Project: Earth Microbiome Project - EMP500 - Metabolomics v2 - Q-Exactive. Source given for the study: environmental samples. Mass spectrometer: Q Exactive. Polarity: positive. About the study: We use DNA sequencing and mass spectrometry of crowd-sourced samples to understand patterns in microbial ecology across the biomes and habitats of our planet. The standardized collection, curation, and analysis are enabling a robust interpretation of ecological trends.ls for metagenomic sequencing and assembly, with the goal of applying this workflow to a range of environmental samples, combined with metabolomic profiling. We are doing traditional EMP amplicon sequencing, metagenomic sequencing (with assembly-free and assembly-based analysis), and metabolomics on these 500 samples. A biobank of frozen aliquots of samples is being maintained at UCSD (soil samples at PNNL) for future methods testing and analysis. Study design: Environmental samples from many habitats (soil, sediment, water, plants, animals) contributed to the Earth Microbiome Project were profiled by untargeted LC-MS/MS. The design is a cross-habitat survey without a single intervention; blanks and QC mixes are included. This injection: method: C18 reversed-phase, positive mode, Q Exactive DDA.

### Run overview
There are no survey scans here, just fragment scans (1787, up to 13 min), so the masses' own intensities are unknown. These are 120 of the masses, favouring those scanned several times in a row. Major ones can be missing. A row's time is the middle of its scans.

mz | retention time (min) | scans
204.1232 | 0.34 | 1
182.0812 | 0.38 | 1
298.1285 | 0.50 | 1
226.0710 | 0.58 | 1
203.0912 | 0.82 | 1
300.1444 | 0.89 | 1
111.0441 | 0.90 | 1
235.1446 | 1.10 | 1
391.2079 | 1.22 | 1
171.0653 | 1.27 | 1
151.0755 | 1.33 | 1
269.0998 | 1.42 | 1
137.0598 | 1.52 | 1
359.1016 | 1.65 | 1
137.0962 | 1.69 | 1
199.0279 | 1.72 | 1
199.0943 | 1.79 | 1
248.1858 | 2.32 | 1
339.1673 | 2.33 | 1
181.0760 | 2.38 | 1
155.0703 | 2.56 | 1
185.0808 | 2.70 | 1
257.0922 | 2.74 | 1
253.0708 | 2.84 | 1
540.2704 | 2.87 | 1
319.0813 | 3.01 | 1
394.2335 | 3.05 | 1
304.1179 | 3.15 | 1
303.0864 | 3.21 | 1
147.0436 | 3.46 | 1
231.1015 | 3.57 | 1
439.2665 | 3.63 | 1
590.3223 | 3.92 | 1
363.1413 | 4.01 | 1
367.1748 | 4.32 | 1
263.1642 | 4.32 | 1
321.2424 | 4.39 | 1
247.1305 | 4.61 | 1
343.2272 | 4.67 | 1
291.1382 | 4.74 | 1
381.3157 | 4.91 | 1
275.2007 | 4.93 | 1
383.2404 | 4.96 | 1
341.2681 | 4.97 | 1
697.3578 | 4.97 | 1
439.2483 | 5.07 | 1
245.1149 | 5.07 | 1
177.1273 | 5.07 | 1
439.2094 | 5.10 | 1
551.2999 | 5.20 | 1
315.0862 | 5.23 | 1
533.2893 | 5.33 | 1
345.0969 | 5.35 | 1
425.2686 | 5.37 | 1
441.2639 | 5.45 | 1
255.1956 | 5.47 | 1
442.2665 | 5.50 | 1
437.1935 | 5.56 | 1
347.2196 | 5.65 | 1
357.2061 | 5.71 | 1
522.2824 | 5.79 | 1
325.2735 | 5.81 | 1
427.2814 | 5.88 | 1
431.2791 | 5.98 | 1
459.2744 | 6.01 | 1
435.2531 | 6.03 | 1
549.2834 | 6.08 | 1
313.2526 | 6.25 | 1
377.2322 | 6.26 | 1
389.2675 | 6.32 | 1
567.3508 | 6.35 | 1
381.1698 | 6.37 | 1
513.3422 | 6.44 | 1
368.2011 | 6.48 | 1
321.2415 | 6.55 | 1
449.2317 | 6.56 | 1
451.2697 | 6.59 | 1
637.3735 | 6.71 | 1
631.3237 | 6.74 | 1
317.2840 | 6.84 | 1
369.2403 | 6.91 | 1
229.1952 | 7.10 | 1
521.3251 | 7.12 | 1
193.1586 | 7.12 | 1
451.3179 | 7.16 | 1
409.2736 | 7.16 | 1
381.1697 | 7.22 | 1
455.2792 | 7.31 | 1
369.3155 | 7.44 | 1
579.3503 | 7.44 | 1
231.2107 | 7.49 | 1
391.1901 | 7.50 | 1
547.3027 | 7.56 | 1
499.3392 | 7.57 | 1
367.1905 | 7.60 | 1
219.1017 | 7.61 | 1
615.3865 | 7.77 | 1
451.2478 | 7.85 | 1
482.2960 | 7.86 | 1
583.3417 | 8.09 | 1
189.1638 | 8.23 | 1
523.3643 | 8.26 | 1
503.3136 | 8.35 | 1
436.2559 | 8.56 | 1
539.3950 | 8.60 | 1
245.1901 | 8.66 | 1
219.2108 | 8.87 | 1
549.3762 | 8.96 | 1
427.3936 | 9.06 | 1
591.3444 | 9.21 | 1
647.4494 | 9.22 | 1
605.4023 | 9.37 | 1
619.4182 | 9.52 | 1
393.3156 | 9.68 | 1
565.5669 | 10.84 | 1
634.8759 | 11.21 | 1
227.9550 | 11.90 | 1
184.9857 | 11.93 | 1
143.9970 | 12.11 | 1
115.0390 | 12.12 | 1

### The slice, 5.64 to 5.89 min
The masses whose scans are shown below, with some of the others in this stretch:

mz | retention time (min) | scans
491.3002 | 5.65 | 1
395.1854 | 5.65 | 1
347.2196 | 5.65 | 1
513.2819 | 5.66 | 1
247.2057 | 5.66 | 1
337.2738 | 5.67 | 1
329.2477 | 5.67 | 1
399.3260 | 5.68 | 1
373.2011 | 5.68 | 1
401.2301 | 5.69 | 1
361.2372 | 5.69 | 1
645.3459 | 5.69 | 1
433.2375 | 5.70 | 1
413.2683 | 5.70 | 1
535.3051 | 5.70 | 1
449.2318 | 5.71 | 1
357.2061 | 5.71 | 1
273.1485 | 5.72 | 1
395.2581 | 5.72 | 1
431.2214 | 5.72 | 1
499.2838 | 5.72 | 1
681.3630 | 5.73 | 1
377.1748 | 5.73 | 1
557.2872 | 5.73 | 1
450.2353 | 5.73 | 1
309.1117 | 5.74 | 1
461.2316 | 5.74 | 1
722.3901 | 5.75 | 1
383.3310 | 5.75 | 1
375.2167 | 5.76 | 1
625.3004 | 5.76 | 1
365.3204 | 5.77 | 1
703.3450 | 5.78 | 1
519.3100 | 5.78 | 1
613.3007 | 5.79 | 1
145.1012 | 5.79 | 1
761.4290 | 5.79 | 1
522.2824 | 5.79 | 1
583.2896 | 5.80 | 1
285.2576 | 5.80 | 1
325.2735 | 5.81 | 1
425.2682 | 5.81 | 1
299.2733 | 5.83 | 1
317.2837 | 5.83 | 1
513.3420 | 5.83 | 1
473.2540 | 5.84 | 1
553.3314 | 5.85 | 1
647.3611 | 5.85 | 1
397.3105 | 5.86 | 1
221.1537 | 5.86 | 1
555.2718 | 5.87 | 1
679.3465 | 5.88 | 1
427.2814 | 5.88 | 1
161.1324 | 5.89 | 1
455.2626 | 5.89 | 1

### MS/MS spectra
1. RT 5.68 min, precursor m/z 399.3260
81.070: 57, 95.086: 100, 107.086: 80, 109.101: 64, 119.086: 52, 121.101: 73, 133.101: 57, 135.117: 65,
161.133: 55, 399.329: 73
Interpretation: Level 3: related to the [M+H]+ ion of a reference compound, CC(=CCCC(C)C1CCC2(C)C3=CCC4C(C)(C)C(=O)CCC4(C)C3CCC12C)C(=O)O, with -C3H4O (-56.0262 Da). (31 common, 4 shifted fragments) Formula C27H42O2, [M+H]+. The formula is firmer than the structure.
Fragment ions: m/z 81.070 C6H9+; m/z 95.086 C7H11+; m/z 107.086 C8H11+; m/z 109.101 C8H13+; m/z 119.086 C9H11+; m/z 161.133 C12H17+; m/z 399.329 precursor

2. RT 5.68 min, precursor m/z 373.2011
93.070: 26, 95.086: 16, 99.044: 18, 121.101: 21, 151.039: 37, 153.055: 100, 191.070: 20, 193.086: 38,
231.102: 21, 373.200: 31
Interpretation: Ion formula C22H29O5+; adduct and structure open.
Fragment ions: m/z 93.070 C7H9+; m/z 95.086 C7H11+; m/z 99.044 C5H7O2+; m/z 151.039 C8H7O3+; m/z 153.055 C8H9O3+; m/z 191.070 C11H11O3+; m/z 193.086 C11H13O3+; m/z 231.102 C14H15O3+; m/z 373.200 precursor

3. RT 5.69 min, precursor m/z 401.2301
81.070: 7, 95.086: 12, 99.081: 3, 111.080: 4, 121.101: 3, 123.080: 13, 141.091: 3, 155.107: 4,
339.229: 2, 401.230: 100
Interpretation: Best ion formula, uncertain: C22H34NaO5+.
Fragment ions: m/z 81.070 C6H9+; m/z 95.086 C7H11+; m/z 99.081 C6H11O+; m/z 111.080 C7H11O+; m/z 123.080 C8H11O+; m/z 141.091 C8H13O2+; m/z 155.107 C9H15O2+; m/z 339.229 C21H32NaO2+ (CH2O3 lost); m/z 401.230 precursor

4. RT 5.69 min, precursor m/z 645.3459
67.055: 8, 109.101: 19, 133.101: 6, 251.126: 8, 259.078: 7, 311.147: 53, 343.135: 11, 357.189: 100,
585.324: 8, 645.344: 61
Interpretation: Low-mass fragments fit 109.101 C8H13+, 67.055 C5H7+. Formula candidates: C30H54NaO13+, score 0.25.

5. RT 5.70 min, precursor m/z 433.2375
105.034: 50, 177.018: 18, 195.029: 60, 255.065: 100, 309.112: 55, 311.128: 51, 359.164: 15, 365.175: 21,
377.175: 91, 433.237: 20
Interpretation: Best ion formula, uncertain: C28H33O4+.
Fragment ions: m/z 105.034 C7H5O+; m/z 177.018 C9H5O4+; m/z 255.065 C15H11O4+; m/z 309.112 C19H17O4+; m/z 311.128 C19H19O4+; m/z 359.164 C24H23O3+ (C4H10O lost); m/z 365.175 C23H25O4+ (C5H8 lost); m/z 377.175 C24H25O4+ (C4H8 lost); m/z 433.237 precursor

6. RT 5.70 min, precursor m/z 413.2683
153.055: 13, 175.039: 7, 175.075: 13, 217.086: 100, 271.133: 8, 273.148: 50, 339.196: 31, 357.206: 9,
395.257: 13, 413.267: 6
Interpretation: Best ion formula, uncertain: C26H37O4+. A better scan would help confirm this.
Fragment ions: m/z 153.055 C8H9O3+; m/z 175.039 C10H7O3+; m/z 175.075 C11H11O2+; m/z 217.086 C13H13O3+; m/z 271.133 C17H19O3+; m/z 273.148 C17H21O3+; m/z 339.196 C22H27O3+ (C4H10O lost); m/z 357.206 C22H29O4+ (C4H8 lost); m/z 395.257 C26H35O3+ (H2O lost); m/z 413.267 precursor

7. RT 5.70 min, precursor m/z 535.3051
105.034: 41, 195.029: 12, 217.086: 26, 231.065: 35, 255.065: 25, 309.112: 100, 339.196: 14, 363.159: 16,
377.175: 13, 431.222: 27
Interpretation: C33H43O6+; most likely C33H42O6 as [M+H]+. No structure assigned.
Fragment ions: m/z 105.034 C7H5O+; m/z 195.029 C9H7O5+; m/z 217.086 C13H13O3+; m/z 231.065 C13H11O4+; m/z 255.065 C15H11O4+; m/z 309.112 C19H17O4+; m/z 339.196 C22H27O3+; m/z 363.159 C23H23O4+; m/z 377.175 C24H25O4+; m/z 431.222 C28H31O4+

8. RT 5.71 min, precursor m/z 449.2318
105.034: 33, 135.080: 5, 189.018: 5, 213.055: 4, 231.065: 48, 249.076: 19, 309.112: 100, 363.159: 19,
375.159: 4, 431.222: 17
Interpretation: C28H33O5+; most likely C28H32O5 as [M+H]+. No structure assigned.
Fragment ions: m/z 105.034 C7H5O+; m/z 135.080 C9H11O+; m/z 213.055 C13H9O3+; m/z 231.065 C13H11O4+; m/z 249.076 C13H13O5+; m/z 309.112 C19H17O4+; m/z 363.159 C23H23O4+ (C5H10O lost); m/z 375.159 C24H23O4+ (C4H10O lost); m/z 431.222 C28H31O4+ (H2O lost)

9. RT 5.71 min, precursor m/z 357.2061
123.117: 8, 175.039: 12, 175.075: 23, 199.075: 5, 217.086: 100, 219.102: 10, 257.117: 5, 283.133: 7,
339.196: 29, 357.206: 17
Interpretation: Ion formula C22H29O4+; adduct and structure open.
Fragment ions: m/z 123.117 C9H15+; m/z 175.039 C10H7O3+; m/z 175.075 C11H11O2+; m/z 199.075 C13H11O2+; m/z 217.086 C13H13O3+; m/z 219.102 C13H15O3+; m/z 257.117 C16H17O3+; m/z 283.133 C18H19O3+ (C4H10O lost); m/z 339.196 C22H27O3+ (H2O lost); m/z 357.206 precursor

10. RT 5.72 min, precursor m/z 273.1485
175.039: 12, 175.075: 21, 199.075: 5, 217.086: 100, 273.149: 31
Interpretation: Ion formula C17H21O3+; adduct and structure open.
Fragment ions: m/z 175.039 C10H7O3+ (C7H14 lost); m/z 175.075 C11H11O2+ (C6H10O lost); m/z 199.075 C13H11O2+ (C4H10O lost); m/z 217.086 C13H13O3+ (C4H8 lost); m/z 273.149 precursor

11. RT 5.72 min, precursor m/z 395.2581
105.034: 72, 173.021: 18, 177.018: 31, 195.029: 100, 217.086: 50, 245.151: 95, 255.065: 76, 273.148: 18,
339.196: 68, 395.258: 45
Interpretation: Precursor loses C4H8 to 339.196.

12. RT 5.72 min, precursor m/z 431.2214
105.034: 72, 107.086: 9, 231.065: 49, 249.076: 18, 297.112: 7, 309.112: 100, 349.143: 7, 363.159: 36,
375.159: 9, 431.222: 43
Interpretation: Appears at about the same time as scan 8, and together they fit one molecule, C28H32O5, as [M+H]+ there and [M+H-H2O]+ here. The ion is then C28H31O4+.
Fragment ions: m/z 105.034 C7H5O+; m/z 107.086 C8H11+; m/z 231.065 C13H11O4+; m/z 297.112 C18H17O4+; m/z 309.112 C19H17O4+; m/z 349.143 C22H21O4+ (C6H10 lost); m/z 363.159 C23H23O4+ (C5H8 lost); m/z 375.159 C24H23O4+ (C4H8 lost); m/z 431.222 precursor

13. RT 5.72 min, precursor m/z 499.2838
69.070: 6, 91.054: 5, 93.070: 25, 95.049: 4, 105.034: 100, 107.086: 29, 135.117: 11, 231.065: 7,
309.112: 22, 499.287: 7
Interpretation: Best ion formula, uncertain: C33H39O4+. Another ion of the same compound would help confirm this.
Fragment ions: m/z 69.070 C5H9+; m/z 91.054 C7H7+; m/z 93.070 C7H9+; m/z 95.049 C6H7O+; m/z 105.034 C7H5O+; m/z 107.086 C8H11+; m/z 231.065 C13H11O4+; m/z 309.112 C19H17O4+; m/z 499.287 precursor

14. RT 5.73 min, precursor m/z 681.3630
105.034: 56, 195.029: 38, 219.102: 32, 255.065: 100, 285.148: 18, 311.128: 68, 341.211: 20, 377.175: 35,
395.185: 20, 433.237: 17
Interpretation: Best ion formula, uncertain: C39H53O10+.
Fragment ions: m/z 105.034 C7H5O+; m/z 195.029 C9H7O5+; m/z 219.102 C13H15O3+; m/z 255.065 C15H11O4+; m/z 285.148 C18H21O3+; m/z 311.128 C19H19O4+; m/z 341.211 C22H29O3+; m/z 377.175 C24H25O4+; m/z 395.185 C24H27O5+; m/z 433.237 C28H33O4+

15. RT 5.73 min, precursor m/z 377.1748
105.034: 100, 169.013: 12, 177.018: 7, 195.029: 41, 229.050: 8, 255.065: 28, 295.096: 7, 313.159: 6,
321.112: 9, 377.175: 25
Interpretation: Ion formula C24H25O4+; adduct and structure open.
Fragment ions: m/z 105.034 C7H5O+; m/z 177.018 C9H5O4+; m/z 229.050 C13H9O4+; m/z 255.065 C15H11O4+; m/z 295.096 C18H15O4+ (C6H10 lost); m/z 313.159 C23H21O+ (CH2O2 + H2O lost); m/z 321.112 C20H17O4+ (C4H8 lost); m/z 377.175 precursor

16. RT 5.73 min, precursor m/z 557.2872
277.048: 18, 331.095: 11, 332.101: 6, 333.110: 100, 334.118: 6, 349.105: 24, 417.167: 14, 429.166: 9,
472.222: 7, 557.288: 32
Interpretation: C33H42NaO6+; most likely C33H42O6 as [M+Na]+. No structure assigned.
Fragment ions: m/z 277.048 C15H10NaO4+; m/z 331.095 C19H16NaO4+; m/z 333.110 C19H18NaO4+; m/z 349.105 C19H18NaO5+; m/z 417.167 C24H26NaO5+; m/z 557.288 precursor
Ranked candidates for C33H42O6 [M+Na]+: C=C(C)C1CCC(C)(O)C1CC1=C(O)C(CC=C(C)C)(CC=C(C)CO)C(=O)C(C(=O)c2ccccc2)=C1O (in silico) 0.06; C=C(C)C1CCC(C)(O)C1CC1=C2OC(C(C)(C)O)CC2(CC=C(C)C)C(=O)C(=C(O)c2ccccc2)C1=O 0.04; not listed 0.90

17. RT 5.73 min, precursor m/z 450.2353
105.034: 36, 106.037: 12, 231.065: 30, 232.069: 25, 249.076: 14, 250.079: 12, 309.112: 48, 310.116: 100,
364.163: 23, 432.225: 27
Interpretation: Ion formula C28H33O5+; adduct and structure open. What was isolated is the M+1 isotope of that ion.

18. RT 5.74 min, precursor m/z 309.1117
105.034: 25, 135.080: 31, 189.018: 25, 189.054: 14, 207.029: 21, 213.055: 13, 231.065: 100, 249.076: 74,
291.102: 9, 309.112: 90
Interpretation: C19H17O4+; most likely C19H16O4 as [M+H]+. No structure assigned.
Fragment ions: m/z 105.034 C7H5O+; m/z 135.080 C9H11O+; m/z 189.054 C11H9O3+; m/z 213.055 C13H9O3+ (C6H8O lost); m/z 231.065 C13H11O4+ (C6H6 lost); m/z 291.102 C19H15O3+ (H2O lost); m/z 309.112 precursor

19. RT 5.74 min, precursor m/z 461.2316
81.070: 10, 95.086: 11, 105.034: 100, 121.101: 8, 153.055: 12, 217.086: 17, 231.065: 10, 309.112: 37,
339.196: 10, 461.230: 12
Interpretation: Best ion formula, uncertain: C27H34NaO5+. Another ion of the same compound would help confirm this.
Fragment ions: m/z 81.070 C6H9+; m/z 95.086 C7H11+; m/z 105.034 C7H5O+; m/z 153.055 C8H9O3+; m/z 217.086 C13H13O3+; m/z 231.065 C13H11O4+; m/z 309.112 C19H17O4+; m/z 339.196 C22H27O3+; m/z 461.230 precursor

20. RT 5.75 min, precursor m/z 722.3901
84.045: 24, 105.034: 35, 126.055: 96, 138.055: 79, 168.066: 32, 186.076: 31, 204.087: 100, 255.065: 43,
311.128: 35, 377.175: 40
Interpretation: C41H56NO10+; most likely C41H55NO10 as [M+H]+. No structure assigned.
Fragment ions: m/z 84.045 C4H6NO+; m/z 105.034 C7H5O+; m/z 126.055 C6H8NO2+; m/z 138.055 C7H8NO2+; m/z 168.066 C8H10NO3+; m/z 186.076 C8H12NO4+; m/z 204.087 C8H14NO5+; m/z 255.065 C15H11O4+; m/z 311.128 C19H19O4+; m/z 377.175 C24H25O4+

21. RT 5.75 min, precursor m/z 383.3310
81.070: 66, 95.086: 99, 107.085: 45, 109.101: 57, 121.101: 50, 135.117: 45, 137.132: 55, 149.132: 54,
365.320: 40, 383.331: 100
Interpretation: Ion formula C27H43O+; adduct and structure open.
Fragment ions: m/z 81.070 C6H9+; m/z 95.086 C7H11+; m/z 107.085 C8H11+; m/z 109.101 C8H13+; m/z 137.132 C10H17+; m/z 149.132 C11H17+; m/z 365.320 C27H41+ (H2O lost); m/z 383.331 precursor

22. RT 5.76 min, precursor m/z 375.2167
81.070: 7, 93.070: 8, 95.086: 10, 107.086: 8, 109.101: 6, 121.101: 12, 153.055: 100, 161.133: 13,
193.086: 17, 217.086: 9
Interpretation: C22H31O5+; most likely C22H30O5 as [M+H]+. No structure assigned.
Fragment ions: m/z 81.070 C6H9+; m/z 93.070 C7H9+; m/z 95.086 C7H11+; m/z 107.086 C8H11+; m/z 109.101 C8H13+; m/z 153.055 C8H9O3+; m/z 161.133 C12H17+; m/z 193.086 C11H13O3+; m/z 217.086 C13H13O3+

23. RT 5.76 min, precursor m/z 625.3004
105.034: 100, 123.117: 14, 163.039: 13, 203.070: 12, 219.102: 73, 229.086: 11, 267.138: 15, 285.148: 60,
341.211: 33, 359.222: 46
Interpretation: Best ion formula, uncertain: C35H45O10+.
Fragment ions: m/z 105.034 C7H5O+; m/z 123.117 C9H15+; m/z 163.039 C9H7O3+; m/z 203.070 C12H11O3+; m/z 219.102 C13H15O3+; m/z 229.086 C14H13O3+; m/z 267.138 C18H19O2+; m/z 285.148 C18H21O3+; m/z 341.211 C22H29O3+; m/z 359.222 C22H31O4+

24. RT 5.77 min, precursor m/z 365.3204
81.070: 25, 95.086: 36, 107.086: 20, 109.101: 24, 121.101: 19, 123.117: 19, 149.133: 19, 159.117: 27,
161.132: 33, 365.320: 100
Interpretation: Best ion formula, uncertain: C27H41+.
Fragment ions: m/z 81.070 C6H9+; m/z 95.086 C7H11+; m/z 107.086 C8H11+; m/z 109.101 C8H13+; m/z 123.117 C9H15+; m/z 149.133 C11H17+; m/z 159.117 C12H15+; m/z 161.132 C12H17+; m/z 365.320 precursor

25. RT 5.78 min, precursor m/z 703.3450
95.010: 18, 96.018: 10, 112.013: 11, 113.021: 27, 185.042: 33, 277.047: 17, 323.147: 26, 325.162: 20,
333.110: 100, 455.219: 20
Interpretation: Best ion formula, uncertain: C39H52NaO10+. Another ion of the same compound would help confirm this.
Fragment ions: m/z 95.010 C3H4NaO2+; m/z 113.021 C3H6NaO3+; m/z 185.042 C6H10NaO5+; m/z 277.047 C15H10NaO4+; m/z 323.147 C15H24NaO6+; m/z 325.162 C15H26NaO6+; m/z 333.110 C19H18NaO4+; m/z 455.219 C28H32NaO4+

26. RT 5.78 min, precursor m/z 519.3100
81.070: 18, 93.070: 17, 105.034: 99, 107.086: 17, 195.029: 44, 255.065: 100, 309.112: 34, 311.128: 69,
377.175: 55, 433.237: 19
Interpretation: C33H43O5+; most likely C33H42O5 as [M+H]+. No structure assigned.
Fragment ions: m/z 81.070 C6H9+; m/z 93.070 C7H9+; m/z 105.034 C7H5O+; m/z 107.086 C8H11+; m/z 195.029 C9H7O5+; m/z 255.065 C15H11O4+; m/z 309.112 C19H17O4+; m/z 311.128 C19H19O4+; m/z 377.175 C24H25O4+; m/z 433.237 C28H33O4+ (C5H10O lost)

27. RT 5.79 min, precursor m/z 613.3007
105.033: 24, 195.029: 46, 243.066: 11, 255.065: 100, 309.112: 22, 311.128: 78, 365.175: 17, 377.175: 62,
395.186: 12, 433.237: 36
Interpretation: C34H45O10+; most likely C34H44O10 as [M+H]+. No structure assigned.
Fragment ions: m/z 105.033 C7H5O+; m/z 195.029 C9H7O5+; m/z 243.066 C14H11O4+; m/z 255.065 C15H11O4+; m/z 309.112 C19H17O4+; m/z 311.128 C19H19O4+; m/z 365.175 C23H25O4+; m/z 377.175 C24H25O4+; m/z 395.186 C24H27O5+; m/z 433.237 C28H33O4+

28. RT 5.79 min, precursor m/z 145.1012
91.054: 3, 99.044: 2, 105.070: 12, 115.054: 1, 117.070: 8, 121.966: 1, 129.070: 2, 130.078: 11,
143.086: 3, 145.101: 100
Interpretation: Ion formula C11H13+; adduct and structure open.
Fragment ions: m/z 91.054 C7H7+ (C4H6 lost); m/z 105.070 C8H9+ (C3H4 lost); m/z 115.054 C9H7+ (C2H6 lost); m/z 117.070 C9H9+ (C2H4 lost); m/z 129.070 C10H9+ (CH4 lost); m/z 130.078 C10H10+•; m/z 145.101 precursor

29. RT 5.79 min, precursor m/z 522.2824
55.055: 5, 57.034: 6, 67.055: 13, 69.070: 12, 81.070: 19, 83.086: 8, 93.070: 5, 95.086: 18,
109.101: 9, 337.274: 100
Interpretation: Ion formula C24H45NO9P+; adduct and structure open. Likely class: Glycerophospholipids.
Fragment ions: m/z 55.055 C4H7+; m/z 57.034 C3H5O+; m/z 67.055 C5H7+; m/z 69.070 C5H9+; m/z 81.070 C6H9+; m/z 83.086 C6H11+; m/z 93.070 C7H9+; m/z 95.086 C7H11+; m/z 109.101 C8H13+; m/z 337.274 C21H37O3+

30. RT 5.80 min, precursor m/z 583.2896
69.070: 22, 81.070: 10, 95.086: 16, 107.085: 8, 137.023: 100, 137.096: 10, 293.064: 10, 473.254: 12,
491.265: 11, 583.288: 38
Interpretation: Best ion formula, uncertain: C33H43O9+.
Fragment ions: m/z 69.070 C5H9+; m/z 81.070 C6H9+; m/z 95.086 C7H11+; m/z 107.085 C8H11+; m/z 137.023 C7H5O3+; m/z 137.096 C9H13O+; m/z 473.254 C27H37O7+; m/z 491.265 C27H39O8+ (C6H4O lost); m/z 583.288 precursor

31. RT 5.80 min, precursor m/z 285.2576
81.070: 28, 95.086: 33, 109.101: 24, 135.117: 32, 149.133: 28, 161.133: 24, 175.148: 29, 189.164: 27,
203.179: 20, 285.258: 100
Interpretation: Ion formula C21H33+; adduct and structure open.
Fragment ions: m/z 81.070 C6H9+; m/z 95.086 C7H11+; m/z 109.101 C8H13+; m/z 149.133 C11H17+; m/z 161.133 C12H17+; m/z 175.148 C13H19+; m/z 189.164 C14H21+ (C7H12 lost); m/z 203.179 C15H23+ (C6H10 lost); m/z 285.258 precursor
Ranked candidates: pregnanediol, CC(O)C1CCC2C3CCC4CC(O)CCC4(C)C3CCC12C as [M+H-2H2O]+ 0.46; 5alpha-pregnene-3beta-ol, C=CC1CCC2C3CCC4CC(O)CCC4(C)C3CCC12C as [M+H-H2O]+ 0.04; not listed 0.50

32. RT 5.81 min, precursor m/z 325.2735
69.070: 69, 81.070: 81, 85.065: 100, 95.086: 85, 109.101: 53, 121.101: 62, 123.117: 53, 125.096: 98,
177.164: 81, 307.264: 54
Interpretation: C20H37O3+; most likely C20H36O3 as [M+H]+. No structure assigned.
Fragment ions: m/z 69.070 C5H9+; m/z 81.070 C6H9+; m/z 85.065 C5H9O+; m/z 95.086 C7H11+; m/z 109.101 C8H13+; m/z 123.117 C9H15+; m/z 125.096 C8H13O+; m/z 177.164 C13H21+; m/z 307.264 C20H35O2+ (H2O lost)

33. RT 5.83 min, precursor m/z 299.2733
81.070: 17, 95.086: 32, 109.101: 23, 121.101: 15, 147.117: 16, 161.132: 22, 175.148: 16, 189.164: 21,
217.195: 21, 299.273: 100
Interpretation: Ion formula C22H35+; adduct and structure open.
Fragment ions: m/z 81.070 C6H9+; m/z 95.086 C7H11+; m/z 109.101 C8H13+; m/z 147.117 C11H15+; m/z 161.132 C12H17+; m/z 175.148 C13H19+; m/z 189.164 C14H21+; m/z 217.195 C16H25+ (C6H10 lost); m/z 299.273 precursor

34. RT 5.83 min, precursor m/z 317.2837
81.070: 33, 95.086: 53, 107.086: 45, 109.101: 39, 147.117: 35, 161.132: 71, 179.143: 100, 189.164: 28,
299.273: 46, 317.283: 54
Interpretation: Ion formula C22H37O+; adduct and structure open.
Fragment ions: m/z 81.070 C6H9+; m/z 95.086 C7H11+; m/z 107.086 C8H11+; m/z 109.101 C8H13+; m/z 147.117 C11H15+; m/z 161.132 C12H17+; m/z 179.143 C12H19O+; m/z 189.164 C14H21+; m/z 299.273 C22H35+ (H2O lost); m/z 317.283 precursor

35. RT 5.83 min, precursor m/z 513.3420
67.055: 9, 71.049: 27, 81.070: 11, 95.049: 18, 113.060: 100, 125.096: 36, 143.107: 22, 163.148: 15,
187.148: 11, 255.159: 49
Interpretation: Ion formula C28H49O8+; adduct and structure open.
Fragment ions: m/z 67.055 C5H7+; m/z 71.049 C4H7O+; m/z 81.070 C6H9+; m/z 95.049 C6H7O+; m/z 113.060 C6H9O2+; m/z 125.096 C8H13O+; m/z 143.107 C8H15O2+; m/z 163.148 C12H19+; m/z 187.148 C14H19+; m/z 255.159 C14H23O4+

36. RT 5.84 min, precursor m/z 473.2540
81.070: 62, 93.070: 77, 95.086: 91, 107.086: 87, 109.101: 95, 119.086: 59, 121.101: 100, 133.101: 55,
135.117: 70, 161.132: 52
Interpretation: Ion formula C27H37O7+; adduct and structure open.
Fragment ions: m/z 81.070 C6H9+; m/z 93.070 C7H9+; m/z 95.086 C7H11+; m/z 107.086 C8H11+; m/z 109.101 C8H13+; m/z 119.086 C9H11+; m/z 161.132 C12H17+

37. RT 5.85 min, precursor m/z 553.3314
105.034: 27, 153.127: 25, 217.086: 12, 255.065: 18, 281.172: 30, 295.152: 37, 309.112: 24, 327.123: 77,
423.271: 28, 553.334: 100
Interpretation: Low-mass fragments fit 153.127 C10H17O+.

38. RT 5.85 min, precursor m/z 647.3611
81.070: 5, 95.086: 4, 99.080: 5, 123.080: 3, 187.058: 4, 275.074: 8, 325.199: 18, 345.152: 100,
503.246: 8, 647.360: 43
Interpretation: Low-mass fragments fit 81.070 C6H9+.

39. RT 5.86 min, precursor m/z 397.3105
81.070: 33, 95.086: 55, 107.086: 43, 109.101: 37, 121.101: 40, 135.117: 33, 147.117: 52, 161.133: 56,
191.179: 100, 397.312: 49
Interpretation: Ion formula C27H41O2+; adduct and structure open.
Fragment ions: m/z 81.070 C6H9+; m/z 95.086 C7H11+; m/z 107.086 C8H11+; m/z 109.101 C8H13+; m/z 147.117 C11H15+; m/z 161.133 C12H17+; m/z 191.179 C14H23+; m/z 397.312 precursor

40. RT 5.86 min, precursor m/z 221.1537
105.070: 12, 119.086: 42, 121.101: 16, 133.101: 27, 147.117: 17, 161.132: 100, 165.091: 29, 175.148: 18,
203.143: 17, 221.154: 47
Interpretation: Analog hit: Walleminone | C=C1CC(O)C(O)C(C)C(=O)CC2C1CC2(C)C | [M+H-H2O]+ | delta -14.0157 | -CH2. (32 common, 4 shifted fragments) Ion formula C14H21O2+. The formula is firmer than the structure.
Fragment ions: m/z 105.070 C8H9+; m/z 119.086 C9H11+; m/z 147.117 C11H15+ (C3H6O2 lost); m/z 161.132 C12H17+ (C2H4O2 lost); m/z 165.091 C10H13O2+ (C4H8 lost); m/z 175.148 C13H19+ (CH2O2 lost); m/z 203.143 C14H19O+ (H2O lost); m/z 221.154 precursor

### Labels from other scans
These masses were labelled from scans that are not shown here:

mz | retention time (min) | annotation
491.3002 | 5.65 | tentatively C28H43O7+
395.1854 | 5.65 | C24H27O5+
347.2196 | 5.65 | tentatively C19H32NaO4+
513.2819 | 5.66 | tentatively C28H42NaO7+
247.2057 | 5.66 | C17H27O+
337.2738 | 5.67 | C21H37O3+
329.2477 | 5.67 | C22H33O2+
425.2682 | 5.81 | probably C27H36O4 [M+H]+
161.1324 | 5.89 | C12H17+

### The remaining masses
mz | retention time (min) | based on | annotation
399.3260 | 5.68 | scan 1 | probably C27H42O2 [M+H]+
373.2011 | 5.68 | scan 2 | C22H29O5+
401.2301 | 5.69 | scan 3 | tentatively C22H34NaO5+
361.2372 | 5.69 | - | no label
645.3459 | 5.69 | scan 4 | no label
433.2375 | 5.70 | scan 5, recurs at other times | tentatively C28H33O4+ (perhaps background, or a peak's tail)
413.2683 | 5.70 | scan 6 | tentatively C26H37O4+
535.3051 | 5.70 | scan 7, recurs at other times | probably C33H42O6 [M+H]+ (perhaps background, or a peak's tail)
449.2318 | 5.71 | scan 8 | probably C28H32O5 [M+H]+
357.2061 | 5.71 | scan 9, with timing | probably [M+H-H2O]+ of the molecule that gives 375.2167 (C22H30O5)
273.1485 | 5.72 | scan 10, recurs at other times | C17H21O3+ (perhaps background, or a peak's tail)
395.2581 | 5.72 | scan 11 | no label
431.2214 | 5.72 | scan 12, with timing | probably [M+H-H2O]+ of the molecule that gives 449.2318 (C28H32O5)
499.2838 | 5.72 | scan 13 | tentatively C33H39O4+
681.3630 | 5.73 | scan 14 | tentatively C39H53O10+
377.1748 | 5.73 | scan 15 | C24H25O4+
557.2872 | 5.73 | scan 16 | probably C33H42O6 [M+Na]+
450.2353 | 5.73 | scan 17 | perhaps an isotope peak of C28H33O5+
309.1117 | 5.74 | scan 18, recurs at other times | probably C19H16O4 [M+H]+ (perhaps background, or a peak's tail)
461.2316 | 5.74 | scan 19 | tentatively C27H34NaO5+
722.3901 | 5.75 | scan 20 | probably C41H55NO10 [M+H]+
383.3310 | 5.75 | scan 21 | C27H43O+
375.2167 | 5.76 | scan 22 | probably C22H30O5 [M+H]+
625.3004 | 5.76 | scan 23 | tentatively C35H45O10+
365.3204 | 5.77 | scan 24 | tentatively C27H41+
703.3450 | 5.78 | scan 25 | tentatively C39H52NaO10+
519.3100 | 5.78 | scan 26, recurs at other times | probably C33H42O5 [M+H]+ (perhaps background, or a peak's tail)
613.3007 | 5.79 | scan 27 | probably C34H44O10 [M+H]+
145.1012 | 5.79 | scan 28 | C11H13+
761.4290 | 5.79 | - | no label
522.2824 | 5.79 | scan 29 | C24H45NO9P+
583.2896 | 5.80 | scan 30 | tentatively C33H43O9+
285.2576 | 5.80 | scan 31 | C21H33+
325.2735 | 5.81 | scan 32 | probably C20H36O3 [M+H]+
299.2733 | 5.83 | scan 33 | C22H35+
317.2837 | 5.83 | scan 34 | C22H37O+
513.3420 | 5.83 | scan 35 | C28H49O8+
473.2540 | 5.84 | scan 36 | C27H37O7+
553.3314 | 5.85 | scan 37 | no label
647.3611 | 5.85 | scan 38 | no label
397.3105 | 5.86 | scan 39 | C27H41O2+
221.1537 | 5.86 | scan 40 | C14H21O2+
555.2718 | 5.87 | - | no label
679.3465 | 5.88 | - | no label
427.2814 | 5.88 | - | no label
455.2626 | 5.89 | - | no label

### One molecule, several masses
- At 5.71 min, 2 masses probably come from one molecule, C28H32O5: 449.2318 [M+H]+ and 431.2214 [M+H-H2O]+.
- At 5.76 min, 2 masses probably come from one molecule, C22H30O5: 375.2167 [M+H]+ and 357.2061 [M+H-H2O]+.